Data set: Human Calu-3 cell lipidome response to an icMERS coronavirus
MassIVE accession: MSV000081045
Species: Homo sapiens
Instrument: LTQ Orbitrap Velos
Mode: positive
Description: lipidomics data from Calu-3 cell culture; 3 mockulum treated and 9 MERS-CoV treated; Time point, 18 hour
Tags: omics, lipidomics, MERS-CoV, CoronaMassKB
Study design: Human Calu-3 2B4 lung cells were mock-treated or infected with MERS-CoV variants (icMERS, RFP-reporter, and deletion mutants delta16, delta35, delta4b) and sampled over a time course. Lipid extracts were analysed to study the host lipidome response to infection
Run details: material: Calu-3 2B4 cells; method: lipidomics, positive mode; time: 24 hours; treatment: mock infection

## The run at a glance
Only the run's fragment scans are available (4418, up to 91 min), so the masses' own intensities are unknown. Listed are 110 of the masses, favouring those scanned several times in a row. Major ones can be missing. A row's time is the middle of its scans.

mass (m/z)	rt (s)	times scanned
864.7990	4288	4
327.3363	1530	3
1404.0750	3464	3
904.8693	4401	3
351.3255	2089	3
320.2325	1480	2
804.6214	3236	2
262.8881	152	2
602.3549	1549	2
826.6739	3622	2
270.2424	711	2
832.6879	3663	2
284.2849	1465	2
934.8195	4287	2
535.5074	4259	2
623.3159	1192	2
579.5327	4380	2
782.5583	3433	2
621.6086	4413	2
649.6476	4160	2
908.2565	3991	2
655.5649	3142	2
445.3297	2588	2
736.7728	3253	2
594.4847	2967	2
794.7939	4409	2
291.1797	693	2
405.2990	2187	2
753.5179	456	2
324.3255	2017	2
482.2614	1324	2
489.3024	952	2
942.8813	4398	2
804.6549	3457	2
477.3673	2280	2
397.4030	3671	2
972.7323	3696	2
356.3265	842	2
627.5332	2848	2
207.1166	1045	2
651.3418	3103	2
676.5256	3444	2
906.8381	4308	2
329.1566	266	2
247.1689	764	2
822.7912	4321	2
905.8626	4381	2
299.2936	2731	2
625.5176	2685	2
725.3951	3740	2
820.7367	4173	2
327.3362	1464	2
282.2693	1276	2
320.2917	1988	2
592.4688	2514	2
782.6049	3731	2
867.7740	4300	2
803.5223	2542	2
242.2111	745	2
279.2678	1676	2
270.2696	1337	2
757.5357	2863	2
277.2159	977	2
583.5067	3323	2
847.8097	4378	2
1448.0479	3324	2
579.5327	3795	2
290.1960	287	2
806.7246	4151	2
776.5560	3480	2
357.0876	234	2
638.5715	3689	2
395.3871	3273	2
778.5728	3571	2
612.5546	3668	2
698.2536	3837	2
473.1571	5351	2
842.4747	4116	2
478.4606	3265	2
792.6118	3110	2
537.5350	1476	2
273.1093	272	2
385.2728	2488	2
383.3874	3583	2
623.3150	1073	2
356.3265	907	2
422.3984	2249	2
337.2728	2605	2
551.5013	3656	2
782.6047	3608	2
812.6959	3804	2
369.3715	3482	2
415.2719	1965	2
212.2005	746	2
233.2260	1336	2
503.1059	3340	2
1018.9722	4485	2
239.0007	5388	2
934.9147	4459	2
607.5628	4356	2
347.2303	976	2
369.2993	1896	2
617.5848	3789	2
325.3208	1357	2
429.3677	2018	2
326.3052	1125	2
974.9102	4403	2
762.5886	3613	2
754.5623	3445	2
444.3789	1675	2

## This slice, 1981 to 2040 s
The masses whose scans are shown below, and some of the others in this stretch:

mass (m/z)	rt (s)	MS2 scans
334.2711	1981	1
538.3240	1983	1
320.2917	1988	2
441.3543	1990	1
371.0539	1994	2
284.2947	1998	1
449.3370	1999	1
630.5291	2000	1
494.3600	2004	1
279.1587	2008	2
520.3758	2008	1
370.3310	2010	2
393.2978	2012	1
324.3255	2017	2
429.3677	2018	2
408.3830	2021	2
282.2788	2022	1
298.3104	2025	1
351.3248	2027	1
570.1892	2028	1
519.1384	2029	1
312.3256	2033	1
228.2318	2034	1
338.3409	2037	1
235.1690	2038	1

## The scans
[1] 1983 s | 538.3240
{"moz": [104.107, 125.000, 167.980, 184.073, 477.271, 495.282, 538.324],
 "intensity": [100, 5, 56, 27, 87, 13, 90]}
By mass alone: 104.107 C5H14NO+. Often a marker: 104.107 (choline); isomers are possible. Formula candidates: C29H45N3NaO5+, score 0.13.

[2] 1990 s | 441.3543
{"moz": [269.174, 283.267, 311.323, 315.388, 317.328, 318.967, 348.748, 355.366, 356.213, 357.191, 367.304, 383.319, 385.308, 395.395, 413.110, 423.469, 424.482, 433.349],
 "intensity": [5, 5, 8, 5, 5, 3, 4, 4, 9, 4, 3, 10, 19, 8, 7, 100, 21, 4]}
Tentative composition C24H50NaO5+. This ion alone may not settle the call. Much of the strong signal is not assigned to this ion.

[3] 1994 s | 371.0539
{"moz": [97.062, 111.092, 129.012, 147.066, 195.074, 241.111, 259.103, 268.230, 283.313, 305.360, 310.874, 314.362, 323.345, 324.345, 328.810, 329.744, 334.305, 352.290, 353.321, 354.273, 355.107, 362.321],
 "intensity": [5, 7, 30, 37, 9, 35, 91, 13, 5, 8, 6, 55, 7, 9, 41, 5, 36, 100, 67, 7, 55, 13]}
Reads as metal adduct ion. This scan alone may not settle the call. (p = 0.76)

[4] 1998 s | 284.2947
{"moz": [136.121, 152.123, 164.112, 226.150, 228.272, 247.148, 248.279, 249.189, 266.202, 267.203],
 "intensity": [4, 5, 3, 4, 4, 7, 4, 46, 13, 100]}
Tentative composition C18H38NO+. Much of the strong signal is not assigned to this ion.

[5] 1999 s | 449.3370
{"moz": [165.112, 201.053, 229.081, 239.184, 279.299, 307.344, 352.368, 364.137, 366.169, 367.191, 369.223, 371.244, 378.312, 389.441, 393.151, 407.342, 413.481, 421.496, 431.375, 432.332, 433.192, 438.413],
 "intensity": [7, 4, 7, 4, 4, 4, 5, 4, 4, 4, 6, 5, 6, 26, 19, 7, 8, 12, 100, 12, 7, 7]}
Tentative composition C26H45N2O4+. This scan alone may not settle the call. Much of the strong signal is not assigned to this ion.

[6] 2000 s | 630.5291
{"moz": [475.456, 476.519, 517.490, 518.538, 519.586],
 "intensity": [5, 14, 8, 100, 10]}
Reads as inorganic or metal-containing ion. (p = 0.65)

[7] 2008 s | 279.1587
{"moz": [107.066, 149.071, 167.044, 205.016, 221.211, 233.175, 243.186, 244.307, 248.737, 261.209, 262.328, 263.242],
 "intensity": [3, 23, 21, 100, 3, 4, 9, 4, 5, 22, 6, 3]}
Composition C16H23O4+; not identified further. This scan alone may not settle the call. Much of the strong signal is not assigned to this ion.

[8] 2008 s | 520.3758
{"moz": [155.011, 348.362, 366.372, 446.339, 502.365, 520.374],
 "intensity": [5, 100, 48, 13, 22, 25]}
Probably LPC O-19:2, C27H54NO6P, as [M+H]+. (p = 0.81).
Assigned peaks:
- 155.011 = C3H8O5P+
- 348.362 = C24H46N+
- 366.372 = C24H48NO+
- 446.339 = C24H49NO4P+ (loss of C3H6O2)
- 502.365 = C27H53NO5P+ (loss of H2O)
- 520.374 = precursor

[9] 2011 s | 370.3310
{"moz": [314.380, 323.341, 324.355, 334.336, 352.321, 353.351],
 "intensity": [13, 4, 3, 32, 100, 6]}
Ion C22H44NO3+, likely [M+H]+ of C22H43NO3; structure open. This scan alone may not settle the call. (p = 0.84).
Structure candidates for C22H43NO3 [M+H]+, most likely first:
- 2-acetamidoicosanoic acid, CCCCCCCCCCCCCCCCCCC(NC(C)=O)C(=O)O (0.17)
- something else (0.83)
Assigned peaks:
- 352.321 = C22H42NO2+ (loss of H2O)

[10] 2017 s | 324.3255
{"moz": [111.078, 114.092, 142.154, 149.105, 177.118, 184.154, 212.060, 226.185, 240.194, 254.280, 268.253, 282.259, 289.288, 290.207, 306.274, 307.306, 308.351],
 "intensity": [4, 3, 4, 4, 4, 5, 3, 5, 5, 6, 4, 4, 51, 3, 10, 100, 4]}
Tentative composition C21H42NO+. Much of the strong signal is not assigned to this ion.

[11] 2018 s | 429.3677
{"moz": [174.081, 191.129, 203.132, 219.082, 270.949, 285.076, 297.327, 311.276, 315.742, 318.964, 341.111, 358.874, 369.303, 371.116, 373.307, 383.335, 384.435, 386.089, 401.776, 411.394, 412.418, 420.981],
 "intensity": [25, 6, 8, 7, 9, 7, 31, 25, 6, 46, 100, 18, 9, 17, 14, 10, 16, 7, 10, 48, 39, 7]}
Reads as siloxane background ion. This scan alone may not settle the call. (p = 0.93)

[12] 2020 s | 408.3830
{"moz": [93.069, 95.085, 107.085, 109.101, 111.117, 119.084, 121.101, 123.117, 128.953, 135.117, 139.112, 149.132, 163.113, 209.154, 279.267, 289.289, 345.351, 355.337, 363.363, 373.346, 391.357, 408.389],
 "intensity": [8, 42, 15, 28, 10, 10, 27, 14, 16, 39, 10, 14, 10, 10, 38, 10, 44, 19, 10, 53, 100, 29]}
Composition C26H50NO2+; not identified further. (p = 0.98).
Assigned peaks:
- 93.069 = C7H9+
- 95.085 = C7H11+
- 107.085 = C8H11+
- 109.101 = C8H13+
- 111.117 = C8H15+
- 119.084 = C9H11+
- 121.101 = C9H13+
- 123.117 = C9H15+
- 135.117 = C10H15+
- 139.112 = C9H15O+
- 149.132 = C11H17+
- 163.113 = C11H15O+
- 209.154 = C13H21O2+
- 279.267 = C19H35O+
- 289.289 = C21H37+
- 345.351 = C25H45+ (loss of CH5NO2)
- 355.337 = C26H43+ (loss of 2 H2O + NH3)
- 363.363 = C25H47O+ (loss of CH3NO)
- 373.346 = C26H45O+ (loss of H2O + NH3)
- 391.357 = C26H47O2+ (loss of NH3)

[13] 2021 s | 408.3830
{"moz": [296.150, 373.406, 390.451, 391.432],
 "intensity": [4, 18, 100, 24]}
Composition C26H50NO2+; not identified further. This scan alone may not settle the call. Much of the strong signal is not assigned to this ion.

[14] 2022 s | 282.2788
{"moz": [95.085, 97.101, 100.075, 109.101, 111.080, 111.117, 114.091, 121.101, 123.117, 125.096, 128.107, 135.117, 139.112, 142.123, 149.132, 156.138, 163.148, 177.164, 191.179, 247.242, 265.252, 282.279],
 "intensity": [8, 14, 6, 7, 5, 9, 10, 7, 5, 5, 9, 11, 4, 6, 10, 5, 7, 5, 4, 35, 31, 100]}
Lipid FA 18:1 amide (C18H35NO, [M+H]+), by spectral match.
Assigned peaks:
- 95.085 = C7H11+
- 97.101 = C7H13+
- 100.075 = C5H10NO+
- 109.101 = C8H13+
- 111.080 = C7H11O+
- 111.117 = C8H15+
- 114.091 = C6H12NO+
- 121.101 = C9H13+
- 123.117 = C9H15+
- 125.096 = C8H13O+
- 128.107 = C7H14NO+
- 135.117 = C10H15+
- 139.112 = C9H15O+
- 142.123 = C8H16NO+
- 149.132 = C11H17+
- 156.138 = C9H18NO+
- 247.242 = C18H31+ (loss of H2O + NH3)
- 265.252 = C18H33O+ (loss of NH3)
- 282.279 = precursor

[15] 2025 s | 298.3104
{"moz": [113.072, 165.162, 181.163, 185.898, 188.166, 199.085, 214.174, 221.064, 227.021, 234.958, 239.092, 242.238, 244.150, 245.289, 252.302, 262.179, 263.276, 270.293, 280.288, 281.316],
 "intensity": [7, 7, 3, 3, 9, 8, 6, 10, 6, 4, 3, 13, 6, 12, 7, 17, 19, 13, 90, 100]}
Tentative composition C19H40NO+. Much of the strong signal is not assigned to this ion.

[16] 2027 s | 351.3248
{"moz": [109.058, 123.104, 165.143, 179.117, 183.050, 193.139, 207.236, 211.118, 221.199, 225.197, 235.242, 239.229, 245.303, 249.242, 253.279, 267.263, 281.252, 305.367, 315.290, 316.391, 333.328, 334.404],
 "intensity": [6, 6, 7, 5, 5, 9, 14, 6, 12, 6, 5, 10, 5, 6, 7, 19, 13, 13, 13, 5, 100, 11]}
Tentative composition C23H43O2+. This scan alone may not settle the call. Much of the strong signal is not assigned to this ion.

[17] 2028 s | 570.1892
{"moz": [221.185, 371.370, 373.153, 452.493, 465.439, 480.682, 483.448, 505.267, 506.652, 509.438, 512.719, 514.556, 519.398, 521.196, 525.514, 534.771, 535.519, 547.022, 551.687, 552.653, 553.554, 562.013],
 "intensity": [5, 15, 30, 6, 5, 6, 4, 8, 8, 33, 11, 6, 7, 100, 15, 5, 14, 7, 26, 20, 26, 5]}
Tentative composition C28H32N3O8S+. Much of the strong signal is not assigned to this ion.

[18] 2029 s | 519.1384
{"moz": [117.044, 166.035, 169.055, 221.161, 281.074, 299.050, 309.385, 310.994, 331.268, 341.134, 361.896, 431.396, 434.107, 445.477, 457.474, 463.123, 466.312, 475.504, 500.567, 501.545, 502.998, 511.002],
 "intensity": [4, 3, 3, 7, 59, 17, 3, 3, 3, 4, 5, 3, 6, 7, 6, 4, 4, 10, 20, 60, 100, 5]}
Reads as siloxane background ion. This scan alone may not settle the call. (p = 0.93)

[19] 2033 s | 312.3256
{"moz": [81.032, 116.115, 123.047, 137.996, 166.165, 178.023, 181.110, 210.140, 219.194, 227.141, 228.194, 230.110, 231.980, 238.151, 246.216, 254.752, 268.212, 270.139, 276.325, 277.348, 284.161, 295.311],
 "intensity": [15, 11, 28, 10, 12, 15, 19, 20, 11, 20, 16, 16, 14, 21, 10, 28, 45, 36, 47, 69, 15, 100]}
Composition C20H42NO+; not identified further. This scan alone may not settle the call. Much of the strong signal is not assigned to this ion.

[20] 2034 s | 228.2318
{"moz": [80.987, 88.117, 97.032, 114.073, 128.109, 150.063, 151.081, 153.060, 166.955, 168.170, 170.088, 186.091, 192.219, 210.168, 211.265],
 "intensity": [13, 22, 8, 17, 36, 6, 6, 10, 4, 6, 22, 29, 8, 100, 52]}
Tentative composition C14H30NO+. This scan alone may not settle the call. Much of the strong signal is not assigned to this ion.

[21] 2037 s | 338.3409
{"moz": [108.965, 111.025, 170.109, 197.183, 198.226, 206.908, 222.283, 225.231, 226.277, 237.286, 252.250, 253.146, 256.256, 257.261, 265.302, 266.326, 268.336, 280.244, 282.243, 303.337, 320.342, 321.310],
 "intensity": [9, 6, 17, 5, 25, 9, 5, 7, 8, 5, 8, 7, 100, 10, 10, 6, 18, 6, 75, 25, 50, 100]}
Tentative composition C22H44NO+. This scan alone may not settle the call. Much of the strong signal is not assigned to this ion.

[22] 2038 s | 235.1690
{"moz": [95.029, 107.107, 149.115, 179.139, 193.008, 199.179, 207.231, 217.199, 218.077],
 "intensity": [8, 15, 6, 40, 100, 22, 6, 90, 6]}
Composition C15H23O2+; not identified further. This scan alone may not settle the call. Much of the strong signal is not assigned to this ion.

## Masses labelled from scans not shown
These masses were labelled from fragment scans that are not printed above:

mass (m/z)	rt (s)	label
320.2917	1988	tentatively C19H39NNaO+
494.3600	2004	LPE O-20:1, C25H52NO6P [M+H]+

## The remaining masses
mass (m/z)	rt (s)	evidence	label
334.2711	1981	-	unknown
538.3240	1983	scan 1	unknown
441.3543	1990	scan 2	tentatively C24H50NaO5+ (the spectrum may be mixed)
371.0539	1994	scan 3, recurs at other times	probably a metal adduct ion (perhaps background, or a peak's tail)
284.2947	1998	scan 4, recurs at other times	tentatively C18H38NO+ (the spectrum may be mixed) (perhaps background, or a peak's tail)
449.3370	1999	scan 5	tentatively C26H45N2O4+ (the spectrum may be mixed)
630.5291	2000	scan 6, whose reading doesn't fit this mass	unknown
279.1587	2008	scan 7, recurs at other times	probably C16H23O4+ (the spectrum may be mixed) (perhaps background, or a peak's tail)
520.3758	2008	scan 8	likely LPC O-19:2, C27H54NO6P [M+H]+
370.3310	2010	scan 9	probably C22H43NO3 [M+H]+
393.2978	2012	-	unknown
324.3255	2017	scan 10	tentatively C21H42NO+ (the spectrum may be mixed)
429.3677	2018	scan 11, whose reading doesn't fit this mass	unknown
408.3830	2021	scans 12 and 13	C26H50NO2+
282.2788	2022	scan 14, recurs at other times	putatively FA 18:1 amide, C18H35NO [M+H]+, usually a lab contaminant (perhaps background, or a peak's tail)
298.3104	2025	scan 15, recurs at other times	tentatively C19H40NO+ (the spectrum may be mixed) (perhaps background, or a peak's tail)
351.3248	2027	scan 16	tentatively C23H43O2+ (the spectrum may be mixed)
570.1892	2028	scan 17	tentatively C28H32N3O8S+ (the spectrum may be mixed)
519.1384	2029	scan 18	probably a siloxane background ion
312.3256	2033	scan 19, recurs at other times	probably C20H42NO+ (the spectrum may be mixed) (perhaps background, or a peak's tail)
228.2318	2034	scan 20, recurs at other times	tentatively C14H30NO+ (the spectrum may be mixed) (perhaps background, or a peak's tail)
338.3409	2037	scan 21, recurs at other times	tentatively C22H44NO+ (the spectrum may be mixed) (perhaps background, or a peak's tail)
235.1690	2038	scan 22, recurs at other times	probably C15H23O2+ (the spectrum may be mixed) (perhaps background, or a peak's tail)